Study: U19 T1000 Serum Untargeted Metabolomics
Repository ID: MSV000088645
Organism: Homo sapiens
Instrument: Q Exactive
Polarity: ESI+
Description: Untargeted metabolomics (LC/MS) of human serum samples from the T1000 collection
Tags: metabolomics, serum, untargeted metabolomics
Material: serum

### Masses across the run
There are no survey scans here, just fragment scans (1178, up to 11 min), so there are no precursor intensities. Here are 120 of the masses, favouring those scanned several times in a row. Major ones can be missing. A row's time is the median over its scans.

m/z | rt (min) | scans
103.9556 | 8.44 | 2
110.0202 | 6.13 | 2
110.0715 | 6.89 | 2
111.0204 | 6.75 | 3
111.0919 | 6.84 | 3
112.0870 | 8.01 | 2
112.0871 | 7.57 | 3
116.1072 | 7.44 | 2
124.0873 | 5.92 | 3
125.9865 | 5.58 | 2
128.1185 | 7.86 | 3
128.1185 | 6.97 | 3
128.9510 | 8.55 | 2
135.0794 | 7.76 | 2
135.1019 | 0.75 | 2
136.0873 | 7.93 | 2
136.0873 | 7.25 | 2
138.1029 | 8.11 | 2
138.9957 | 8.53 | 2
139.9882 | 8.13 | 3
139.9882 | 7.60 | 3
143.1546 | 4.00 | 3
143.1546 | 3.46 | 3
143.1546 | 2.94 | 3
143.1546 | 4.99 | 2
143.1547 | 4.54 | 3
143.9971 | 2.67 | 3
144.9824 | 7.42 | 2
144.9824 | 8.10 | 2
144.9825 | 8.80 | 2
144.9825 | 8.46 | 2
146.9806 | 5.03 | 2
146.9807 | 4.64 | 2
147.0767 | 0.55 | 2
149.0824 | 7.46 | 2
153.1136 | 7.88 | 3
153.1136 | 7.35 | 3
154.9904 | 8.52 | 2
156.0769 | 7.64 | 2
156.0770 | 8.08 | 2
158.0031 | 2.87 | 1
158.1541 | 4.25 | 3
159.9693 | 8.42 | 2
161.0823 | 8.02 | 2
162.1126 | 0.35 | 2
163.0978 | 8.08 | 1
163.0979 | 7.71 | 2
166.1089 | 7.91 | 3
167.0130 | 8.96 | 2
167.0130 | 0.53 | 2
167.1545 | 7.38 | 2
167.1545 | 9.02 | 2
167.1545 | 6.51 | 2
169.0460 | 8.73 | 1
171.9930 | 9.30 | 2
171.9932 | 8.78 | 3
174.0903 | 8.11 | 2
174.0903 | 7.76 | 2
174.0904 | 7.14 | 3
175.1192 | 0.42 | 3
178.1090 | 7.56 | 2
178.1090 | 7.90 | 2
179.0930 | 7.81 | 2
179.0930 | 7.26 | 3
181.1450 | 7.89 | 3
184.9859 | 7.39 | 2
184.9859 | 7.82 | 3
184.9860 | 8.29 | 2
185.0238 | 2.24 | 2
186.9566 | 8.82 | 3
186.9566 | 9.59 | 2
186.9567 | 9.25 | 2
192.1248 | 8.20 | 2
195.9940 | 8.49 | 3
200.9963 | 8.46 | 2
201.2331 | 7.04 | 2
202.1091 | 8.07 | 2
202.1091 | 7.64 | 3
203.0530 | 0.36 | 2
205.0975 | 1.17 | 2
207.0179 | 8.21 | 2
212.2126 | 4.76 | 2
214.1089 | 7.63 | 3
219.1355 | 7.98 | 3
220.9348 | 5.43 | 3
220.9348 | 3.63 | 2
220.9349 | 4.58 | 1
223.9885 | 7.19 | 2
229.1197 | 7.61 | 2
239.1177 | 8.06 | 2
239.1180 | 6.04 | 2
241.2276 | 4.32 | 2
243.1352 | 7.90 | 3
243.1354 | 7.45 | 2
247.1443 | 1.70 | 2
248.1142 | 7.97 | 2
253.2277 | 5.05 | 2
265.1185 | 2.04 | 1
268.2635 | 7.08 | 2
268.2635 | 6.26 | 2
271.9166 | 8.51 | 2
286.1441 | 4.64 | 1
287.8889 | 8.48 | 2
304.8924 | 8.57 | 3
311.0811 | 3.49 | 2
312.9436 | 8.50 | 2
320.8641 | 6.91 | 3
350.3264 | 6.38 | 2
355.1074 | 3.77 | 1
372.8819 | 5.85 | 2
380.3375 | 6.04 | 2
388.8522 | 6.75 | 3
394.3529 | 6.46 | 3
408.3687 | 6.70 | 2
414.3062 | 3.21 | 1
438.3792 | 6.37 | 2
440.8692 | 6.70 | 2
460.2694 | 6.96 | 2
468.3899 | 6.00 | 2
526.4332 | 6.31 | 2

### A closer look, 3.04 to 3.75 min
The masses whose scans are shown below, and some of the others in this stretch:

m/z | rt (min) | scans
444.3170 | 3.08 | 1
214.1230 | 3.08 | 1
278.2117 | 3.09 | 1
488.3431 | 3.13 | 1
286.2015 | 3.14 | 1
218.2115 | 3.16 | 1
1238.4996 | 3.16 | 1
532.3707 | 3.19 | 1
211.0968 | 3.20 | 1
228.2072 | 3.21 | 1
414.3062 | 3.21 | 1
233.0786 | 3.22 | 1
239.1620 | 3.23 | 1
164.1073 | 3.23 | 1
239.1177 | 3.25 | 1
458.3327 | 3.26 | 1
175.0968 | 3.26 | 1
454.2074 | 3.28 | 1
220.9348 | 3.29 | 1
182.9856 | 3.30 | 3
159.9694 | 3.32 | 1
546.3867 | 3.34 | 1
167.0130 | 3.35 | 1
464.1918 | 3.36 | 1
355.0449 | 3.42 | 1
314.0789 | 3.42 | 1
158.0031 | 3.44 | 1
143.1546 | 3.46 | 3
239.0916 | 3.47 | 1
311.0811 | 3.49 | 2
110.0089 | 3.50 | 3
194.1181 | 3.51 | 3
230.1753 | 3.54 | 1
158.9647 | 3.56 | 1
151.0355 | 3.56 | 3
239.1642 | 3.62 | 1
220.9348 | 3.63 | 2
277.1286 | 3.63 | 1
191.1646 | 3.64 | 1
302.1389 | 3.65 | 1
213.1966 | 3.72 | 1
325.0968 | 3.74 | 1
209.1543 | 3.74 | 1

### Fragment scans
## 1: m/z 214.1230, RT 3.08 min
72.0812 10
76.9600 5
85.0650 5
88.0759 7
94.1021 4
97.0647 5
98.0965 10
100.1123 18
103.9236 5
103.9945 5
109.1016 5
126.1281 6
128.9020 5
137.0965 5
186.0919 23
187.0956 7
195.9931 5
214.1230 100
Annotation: Tentative composition C14H16NO+.
Peak assignments:
  214.1230: C14H16NO+ precursor
  186.0919: C12H12NO+ (loss of C2H4)
  137.0965: C9H13O+ (loss of C5H3N)
  109.1016: C8H13+
  98.0965: C6H12N+
  97.0647: C6H9O+
  88.0759: C4H10NO+
  85.0650: C5H9O+
  72.0812: C4H10N+

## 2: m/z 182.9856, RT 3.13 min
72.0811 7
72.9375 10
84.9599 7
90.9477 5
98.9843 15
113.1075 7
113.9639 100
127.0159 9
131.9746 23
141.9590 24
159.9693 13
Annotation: Reads as inorganic or metal-containing ion.

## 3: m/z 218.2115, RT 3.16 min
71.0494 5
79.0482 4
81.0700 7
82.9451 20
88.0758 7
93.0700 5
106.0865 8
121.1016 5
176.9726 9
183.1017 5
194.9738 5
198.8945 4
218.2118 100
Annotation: Ion formula C12H28NO2+; adduct and structure open. This scan alone may not settle the call.

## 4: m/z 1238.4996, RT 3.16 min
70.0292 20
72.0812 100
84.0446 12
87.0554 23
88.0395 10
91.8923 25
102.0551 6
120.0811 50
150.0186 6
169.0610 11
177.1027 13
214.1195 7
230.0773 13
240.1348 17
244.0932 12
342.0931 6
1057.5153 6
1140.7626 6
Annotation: By mass alone: 169.0610 C7H9N2O3+, 120.0811 C8H10N+, 102.0551 C4H8NO2+, 88.0395 C3H6NO2+, 87.0554 C3H7N2O+, 84.0446 C4H6NO+, 72.0812 C4H10N+, 70.0292 C3H4NO+. Commonly read as 120.0811 (phenylalanine immonium), though other structures fit.

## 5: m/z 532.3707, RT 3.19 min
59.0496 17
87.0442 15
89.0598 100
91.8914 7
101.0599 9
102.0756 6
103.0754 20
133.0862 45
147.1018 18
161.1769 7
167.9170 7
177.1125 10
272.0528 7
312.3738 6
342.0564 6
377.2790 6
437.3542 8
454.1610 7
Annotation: C24H54NO11+; most likely C24H50O11 as [M+NH4]+. No structure assigned. Likely class: Organooxygen compounds.
Ranked candidates for C24H50O11 [M+NH4]+:
  0.17 COCCOCCOCCOCCOCCOCCOCCOCCOCCOCCOC(C)C
  0.83 none of these
Peak assignments:
  177.1125: C8H17O4+
  147.1018: C7H15O3+
  133.0862: C6H13O3+
  103.0754: C5H11O2+
  101.0599: C5H9O2+
  89.0598: C4H9O2+
  87.0442: C4H7O2+
  59.0496: C3H7O+

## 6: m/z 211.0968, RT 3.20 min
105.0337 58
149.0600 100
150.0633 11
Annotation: Likely 2-(2-Hydroxyethoxy)ethyl benzoate, O=C(OCCOCCO)c1ccccc1 (C11H14O4, [M+H]+).
Ranked candidates for C11H14O4 [M+H]+:
  0.76 2-(2-Hydroxyethoxy)ethyl benzoate, O=C(OCCOCCO)c1ccccc1
  0.24 none of these
Peak assignments:
  149.0600: C9H9O2+ (*CCOC(=O)c1ccccc1)
  105.0337: C7H5O+ benzoyl

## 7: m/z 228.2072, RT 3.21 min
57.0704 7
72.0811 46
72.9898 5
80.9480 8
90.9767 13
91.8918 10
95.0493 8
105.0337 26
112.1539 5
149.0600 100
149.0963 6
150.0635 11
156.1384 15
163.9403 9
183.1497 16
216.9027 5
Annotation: Tentative composition C12H26N3O+. This spectrum alone may not be enough to confirm it.

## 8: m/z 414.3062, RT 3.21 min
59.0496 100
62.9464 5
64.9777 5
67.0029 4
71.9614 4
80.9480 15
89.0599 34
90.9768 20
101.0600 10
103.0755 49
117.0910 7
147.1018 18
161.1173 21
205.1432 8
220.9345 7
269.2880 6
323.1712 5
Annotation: Tentatively 1,5-bis[2-[2-(2-methoxyethoxy)ethoxy]ethoxy]pentane, COCCOCCOCCOCCCCCOCCOCCOCCOC or a related isomer (C19H40O8, [M+NH4]+). Likely class: Organooxygen compounds.
Peak assignments:
  205.1432: C10H21O4+
  161.1173: C8H17O3+
  147.1018: C7H15O3+
  117.0910: C6H13O2+
  103.0755: C5H11O2+
  101.0600: C5H9O2+
  89.0599: C4H9O2+
  59.0496: C3H7O+

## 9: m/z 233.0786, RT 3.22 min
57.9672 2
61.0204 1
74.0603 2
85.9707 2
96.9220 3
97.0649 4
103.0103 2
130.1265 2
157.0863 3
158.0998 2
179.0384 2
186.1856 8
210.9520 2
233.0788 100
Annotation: Appears at about the same time as scan 6, and together they fit one molecule, C11H14O4, as [M+H]+ there and [M+Na]+ here. That would make the ion C11H14NaO4+.

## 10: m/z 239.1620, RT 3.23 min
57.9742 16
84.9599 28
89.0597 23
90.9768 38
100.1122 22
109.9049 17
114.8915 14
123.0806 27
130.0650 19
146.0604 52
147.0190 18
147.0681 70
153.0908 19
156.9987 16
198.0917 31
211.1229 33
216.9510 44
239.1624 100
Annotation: Tentative composition C12H24NaO3+. Another ion of the same compound would help confirm this.

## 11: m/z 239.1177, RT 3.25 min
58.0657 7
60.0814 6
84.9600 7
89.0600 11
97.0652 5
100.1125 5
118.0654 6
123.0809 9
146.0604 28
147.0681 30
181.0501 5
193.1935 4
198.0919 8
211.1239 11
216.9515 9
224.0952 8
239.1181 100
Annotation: C15H15N2O+; most likely C15H14N2O as [M+H]+. No structure assigned. This scan alone may not settle the call.
Ranked candidates for C15H14N2O [M+H]+:
  0.11 Semaxanib, Cc1cc(C)c(C=C2C(O)=Nc3ccccc32)[nH]1
  0.89 none of these
Peak assignments:
  239.1181: C15H15N2O+ precursor
  224.0952: C14H12N2O+•
  211.1239: C14H15N2+ (loss of CO)
  198.0919: C13H12NO+ (loss of C2H3N)
  147.0681: C9H9NO+•
  146.0604: C9H8NO+ (loss of C6H7N)
  123.0809: C8H11O+
  118.0654: C8H8N+
  97.0652: C6H9O+
  58.0657: C3H8N+

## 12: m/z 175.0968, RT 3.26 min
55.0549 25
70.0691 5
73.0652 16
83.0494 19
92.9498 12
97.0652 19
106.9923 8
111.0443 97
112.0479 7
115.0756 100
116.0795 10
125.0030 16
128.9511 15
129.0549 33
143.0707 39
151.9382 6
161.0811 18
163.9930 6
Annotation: Likely Dimethyl adipate, COC(=O)CCCCC(=O)OC (C8H14O4, [M+H]+). Likely class: Fatty Acyls.
Ranked candidates for C8H14O4 [M+H]+:
  0.77 Dimethyl adipate, COC(=O)CCCCC(=O)OC
  0.23 none of these
Peak assignments:
  161.0811: C7H13O4+ (loss of CH2)
  143.0707: C7H11O3+ (loss of CH4O)
  129.0549: C6H9O3+ (loss of C2H6O)
  115.0756: C6H11O2+ (*CCCCC(=O)OC)
  111.0443: C6H7O2+
  97.0652: C6H9O+ (loss of C2H6O3)
  83.0494: C5H7O+ (loss of C3H8O3)
  73.0652: C4H9O+
  55.0549: C4H7+

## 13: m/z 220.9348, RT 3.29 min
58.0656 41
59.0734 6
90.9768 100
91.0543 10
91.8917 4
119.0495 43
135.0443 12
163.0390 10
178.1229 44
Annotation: No annotation.

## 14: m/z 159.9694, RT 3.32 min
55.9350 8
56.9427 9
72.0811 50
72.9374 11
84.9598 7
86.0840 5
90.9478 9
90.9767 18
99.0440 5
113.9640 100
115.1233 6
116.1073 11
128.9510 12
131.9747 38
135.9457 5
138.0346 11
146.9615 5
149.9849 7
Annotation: Reads as inorganic or metal-containing ion.

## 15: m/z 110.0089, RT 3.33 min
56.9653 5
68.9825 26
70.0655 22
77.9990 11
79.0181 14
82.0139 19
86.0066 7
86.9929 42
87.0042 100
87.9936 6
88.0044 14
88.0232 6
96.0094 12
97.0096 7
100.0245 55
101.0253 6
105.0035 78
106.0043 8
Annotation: Reads as magnesium adduct ion (MgC3H4NO2+).

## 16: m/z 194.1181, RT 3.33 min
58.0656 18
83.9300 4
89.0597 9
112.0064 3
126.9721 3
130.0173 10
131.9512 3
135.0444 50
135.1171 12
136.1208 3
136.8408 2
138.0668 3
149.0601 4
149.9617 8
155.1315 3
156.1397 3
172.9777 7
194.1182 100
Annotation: Tentative composition C11H16NO2+.
Ranked candidates:
  0.34 (3-carboxyphenyl)methyl-trimethylazanium, C[N+](C)(C)Cc1cccc(C(=O)O)c1 as [M]+
  0.12 (4-carboxyphenyl)methyl-trimethylazanium, C[N+](C)(C)Cc1ccc(C(=O)O)cc1 as [M]+
  0.05 1,3-Benzodioxolylbutanamine, CCC(N)Cc1ccc2c(c1)OCO2 as [M+H]+
  0.49 none of these
Peak assignments:
  194.1182: C11H16NO2+ precursor
  149.0601: C9H9O2+ (loss of C2H7N)
  135.1171: C10H15+ (loss of CHNO2)
  135.0444: C8H7O2+ (loss of C3H9N)
  58.0656: C3H8N+

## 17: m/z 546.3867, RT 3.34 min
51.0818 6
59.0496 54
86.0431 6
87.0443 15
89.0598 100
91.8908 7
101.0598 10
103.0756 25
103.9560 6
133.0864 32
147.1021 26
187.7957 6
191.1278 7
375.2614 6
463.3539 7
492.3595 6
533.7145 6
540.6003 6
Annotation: Tentative composition C25H56NO11+.
Ranked candidates for C25H52O11 [M+NH4]+:
  0.24 CCCCOCCOCCOCCOCCOCCOCCOCCOCCOCCOCCOC
  0.76 none of these
Peak assignments:
  191.1278: C9H19O4+
  147.1021: C7H15O3+
  133.0864: C6H13O3+
  103.0756: C5H11O2+
  101.0598: C5H9O2+
  89.0598: C4H9O2+
  87.0443: C4H7O2+
  59.0496: C3H7O+

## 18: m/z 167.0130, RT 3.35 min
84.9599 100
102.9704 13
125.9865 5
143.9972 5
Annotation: Reads as inorganic or metal-containing ion.

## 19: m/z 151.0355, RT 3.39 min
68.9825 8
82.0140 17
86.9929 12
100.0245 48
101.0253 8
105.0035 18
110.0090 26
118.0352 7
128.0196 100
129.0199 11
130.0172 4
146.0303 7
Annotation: Reads as magnesium adduct ion (MgC5H7N2O2+).

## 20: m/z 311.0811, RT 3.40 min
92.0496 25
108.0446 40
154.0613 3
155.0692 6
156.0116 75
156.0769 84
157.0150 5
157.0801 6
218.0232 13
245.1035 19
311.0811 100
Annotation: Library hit: Sulfadimethoxine; C12H14N4O4S; [M+H]+; COc1cc(NS(=O)(=O)c2ccc(N)cc2)nc(OC)n1. The spectrum does not separate it from Sulfadoxine (COc1ncnc(NS(=O)(=O)c2ccc(N)cc2)c1OC). Class: Benzenoids / Benzene and substituted derivatives.
Peak assignments:
  311.0811: C12H15N4O4S+ precursor
  245.1035: C12H13N4O2+ (loss of H2O2S)
  218.0232: C6H8N3O4S+ (loss of C6H7N)
  156.0769: C6H10N3O2+
  156.0116: C6H6NO2S+
  154.0613: C6H8N3O2+
  108.0446: C6H6NO+
  92.0496: C6H6N+

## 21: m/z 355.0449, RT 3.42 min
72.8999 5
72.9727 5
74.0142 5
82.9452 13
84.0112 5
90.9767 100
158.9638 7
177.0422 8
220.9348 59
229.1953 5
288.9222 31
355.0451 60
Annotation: Appears at about the same time as scan 20, and the two masses fit one molecule, C12H14N4O4S, as [M+H]+ there and [M+2Na-H]+ here. Going by this scan only: Reads as inorganic or metal-containing ion.

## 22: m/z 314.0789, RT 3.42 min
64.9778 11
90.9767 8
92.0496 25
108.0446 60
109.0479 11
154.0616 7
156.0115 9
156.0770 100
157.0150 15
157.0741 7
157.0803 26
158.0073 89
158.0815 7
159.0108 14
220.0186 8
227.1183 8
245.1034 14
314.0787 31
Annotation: By mass alone: 156.0770 C6H10N3O2+, 108.0446 C6H6NO+, 92.0496 C6H6N+.

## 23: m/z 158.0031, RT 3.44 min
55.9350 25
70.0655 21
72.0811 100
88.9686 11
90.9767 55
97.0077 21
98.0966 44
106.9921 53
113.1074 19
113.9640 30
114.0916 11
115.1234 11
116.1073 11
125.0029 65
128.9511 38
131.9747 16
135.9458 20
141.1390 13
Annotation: No confident match or formula.

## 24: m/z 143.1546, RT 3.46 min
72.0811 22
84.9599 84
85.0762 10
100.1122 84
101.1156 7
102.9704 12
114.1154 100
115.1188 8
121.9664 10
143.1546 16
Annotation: C8H19N2+; most likely C8H18N2 as [M+H]+. No structure assigned.
Peak assignments:
  143.1546: C8H19N2+ precursor
  100.1122: C6H14N+ (loss of C2H5N)
  85.0762: C4H9N2+ (loss of C4H10)
  72.0811: C4H10N+ (loss of C4H9N)

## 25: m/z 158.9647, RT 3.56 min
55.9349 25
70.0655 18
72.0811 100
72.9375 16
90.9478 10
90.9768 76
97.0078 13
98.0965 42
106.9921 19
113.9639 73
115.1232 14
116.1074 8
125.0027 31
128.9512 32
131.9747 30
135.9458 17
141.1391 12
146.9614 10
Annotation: Reads as salt cluster ion. This scan alone may not settle the call.

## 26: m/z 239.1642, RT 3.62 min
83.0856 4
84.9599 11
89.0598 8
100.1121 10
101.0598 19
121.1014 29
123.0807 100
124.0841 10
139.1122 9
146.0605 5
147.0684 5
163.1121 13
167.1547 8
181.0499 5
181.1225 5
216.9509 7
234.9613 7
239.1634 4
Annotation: C14H23O3+; most likely C14H22O3 as [M+H]+. No structure assigned. This scan alone may not settle the call.
Peak assignments:
  239.1634: C14H23O3+ precursor
  181.1225: C11H17O2+ (loss of C3H6O)
  163.1121: C11H15O+ (loss of C3H8O2)
  139.1122: C9H15O+
  123.0807: C8H11O+
  121.1014: C9H13+
  101.0598: C5H9O2+
  83.0856: C6H11+

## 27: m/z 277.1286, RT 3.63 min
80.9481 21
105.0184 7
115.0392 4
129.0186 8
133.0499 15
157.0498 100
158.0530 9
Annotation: Likely Triethyl citrate, CCOC(=O)CC(O)(CC(=O)OCC)C(=O)OCC (C12H20O7, [M+H]+). Likely class: Carboxylic acids and derivatives.
Ranked candidates for C12H20O7 [M+H]+:
  0.76 Triethyl citrate, CCOC(=O)CC(O)(CC(=O)OCC)C(=O)OCC
  0.24 none of these
Peak assignments:
  157.0498: C7H9O4+
  133.0499: C5H9O4+
  129.0186: C5H5O4+
  115.0392: C5H7O3+
  105.0184: C3H5O4+

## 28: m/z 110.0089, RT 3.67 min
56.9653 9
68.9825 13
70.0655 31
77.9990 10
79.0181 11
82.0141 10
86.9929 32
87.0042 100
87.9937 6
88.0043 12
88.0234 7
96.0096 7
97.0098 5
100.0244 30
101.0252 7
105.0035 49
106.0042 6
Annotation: Reads as magnesium adduct ion (MgC3H4NO2+).

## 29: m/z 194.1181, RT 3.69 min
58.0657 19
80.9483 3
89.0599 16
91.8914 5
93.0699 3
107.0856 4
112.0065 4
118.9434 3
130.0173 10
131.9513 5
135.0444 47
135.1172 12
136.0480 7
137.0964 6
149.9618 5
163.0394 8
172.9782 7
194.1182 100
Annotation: Tentative composition C11H16NO2+.
Ranked candidates for C11H16NO2 [M]+:
  0.38 (3-carboxyphenyl)methyl-trimethylazanium, C[N+](C)(C)Cc1cccc(C(=O)O)c1
  0.05 (4-carboxyphenyl)methyl-trimethylazanium, C[N+](C)(C)Cc1ccc(C(=O)O)cc1
  0.57 none of these
Peak assignments:
  194.1182: C11H16NO2+ precursor
  137.0964: C9H13O+ (loss of C2H3NO)
  135.1172: C10H15+ (loss of CHNO2)
  135.0444: C8H7O2+ (loss of C3H9N)
  107.0856: C8H11+ (loss of C3H5NO2)
  93.0699: C7H9+
  58.0657: C3H8N+

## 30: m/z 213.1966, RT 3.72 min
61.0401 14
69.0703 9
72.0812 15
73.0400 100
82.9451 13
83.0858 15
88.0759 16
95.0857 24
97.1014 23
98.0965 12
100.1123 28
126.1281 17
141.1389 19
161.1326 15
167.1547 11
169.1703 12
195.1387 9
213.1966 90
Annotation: C12H25N2O+; most likely C12H24N2O as [M+H]+. No structure assigned.
Peak assignments:
  213.1966: C12H25N2O+ precursor
  169.1703: C10H21N2+ (loss of C2H4O)
  167.1547: C10H19N2+ (loss of C2H6O)
  141.1389: C8H17N2+ (loss of C4H8O)
  126.1281: C8H16N+ (loss of C4H9NO)
  100.1123: C6H14N+
  98.0965: C6H12N+
  97.1014: C7H13+
  95.0857: C7H11+
  88.0759: C4H10NO+
  83.0858: C6H11+
  73.0400: C2H5N2O+
  72.0812: C4H10N+
  69.0703: C5H9+

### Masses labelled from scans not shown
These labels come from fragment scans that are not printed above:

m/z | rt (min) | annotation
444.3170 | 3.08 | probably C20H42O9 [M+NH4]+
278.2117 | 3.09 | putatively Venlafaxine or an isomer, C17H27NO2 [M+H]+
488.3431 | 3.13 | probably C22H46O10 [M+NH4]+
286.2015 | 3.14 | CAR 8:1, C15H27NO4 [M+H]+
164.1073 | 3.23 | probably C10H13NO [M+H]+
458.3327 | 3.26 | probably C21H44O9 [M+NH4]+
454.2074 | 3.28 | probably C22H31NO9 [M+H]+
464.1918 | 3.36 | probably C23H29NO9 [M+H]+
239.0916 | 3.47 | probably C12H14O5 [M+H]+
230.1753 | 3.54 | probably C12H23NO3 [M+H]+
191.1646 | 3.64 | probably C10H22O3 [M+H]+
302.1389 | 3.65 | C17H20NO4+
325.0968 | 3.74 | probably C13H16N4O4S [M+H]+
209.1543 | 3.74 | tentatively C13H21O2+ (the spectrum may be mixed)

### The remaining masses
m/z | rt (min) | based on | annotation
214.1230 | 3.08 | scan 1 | tentatively C14H16NO+
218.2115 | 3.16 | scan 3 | probably C12H28NO2+
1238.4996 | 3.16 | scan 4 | unlabelled
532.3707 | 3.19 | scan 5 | probably C24H50O11 [M+NH4]+
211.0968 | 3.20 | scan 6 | likely 2-(2-Hydroxyethoxy)ethyl benzoate, C11H14O4 [M+H]+, usually a lab contaminant
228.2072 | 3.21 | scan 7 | tentatively C12H26N3O+
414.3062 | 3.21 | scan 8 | tentatively 1,5-bis[2-[2-(2-methoxyethoxy)ethoxy]ethoxy]pentane or an isomer, C19H40O8 [M+NH4]+, usually a lab contaminant
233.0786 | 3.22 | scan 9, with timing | probably [M+Na]+ of the molecule that gives 211.0968 (likely 2-(2-Hydroxyethoxy)ethyl benzoate), usually a lab contaminant
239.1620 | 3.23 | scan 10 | tentatively C12H24NaO3+
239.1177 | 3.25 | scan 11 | probably C15H14N2O [M+H]+
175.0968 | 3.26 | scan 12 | likely Dimethyl adipate, C8H14O4 [M+H]+, usually a lab contaminant
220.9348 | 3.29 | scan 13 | unlabelled
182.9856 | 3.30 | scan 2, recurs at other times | probably an inorganic or metal-containing ion (perhaps background, or a peak's tail)
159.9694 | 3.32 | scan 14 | probably an inorganic or metal-containing ion
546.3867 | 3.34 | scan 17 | tentatively C25H56NO11+
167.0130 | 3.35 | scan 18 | probably an inorganic or metal-containing ion
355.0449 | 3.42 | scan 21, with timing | probably [M+2Na-H]+ of the molecule that gives 311.0811 (putatively Sulfadimethoxine or an isomer), often an added standard
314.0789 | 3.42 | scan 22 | unlabelled
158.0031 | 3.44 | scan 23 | unlabelled
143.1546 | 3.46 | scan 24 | probably C8H18N2 [M+H]+
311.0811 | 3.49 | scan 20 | putatively Sulfadimethoxine or an isomer, C12H14N4O4S [M+H]+, often an added standard
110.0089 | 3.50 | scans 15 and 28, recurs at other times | probably a magnesium adduct ion (perhaps background, or a peak's tail)
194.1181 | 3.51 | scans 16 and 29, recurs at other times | tentatively C11H16NO2+ (perhaps background, or a peak's tail)
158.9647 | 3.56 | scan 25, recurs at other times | probably a salt cluster ion (perhaps background, or a peak's tail)
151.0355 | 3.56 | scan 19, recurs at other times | probably a magnesium adduct ion (perhaps background, or a peak's tail)
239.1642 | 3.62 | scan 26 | probably C14H22O3 [M+H]+
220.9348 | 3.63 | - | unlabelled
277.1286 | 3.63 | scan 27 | likely Triethyl citrate, C12H20O7 [M+H]+, usually a lab contaminant
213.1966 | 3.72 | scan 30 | probably C12H24N2O [M+H]+

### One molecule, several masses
- At 3.20 min, 2 masses probably come from one molecule, likely 2-(2-Hydroxyethoxy)ethyl benzoate (C11H14O4), usually a lab contaminant: 211.0968 [M+H]+ and 233.0786 [M+Na]+.
- At 3.49 min, 2 masses probably come from one molecule, putatively Sulfadimethoxine or an isomer (C12H14N4O4S), often an added standard: 311.0811 [M+H]+ and 355.0449 [M+2Na-H]+.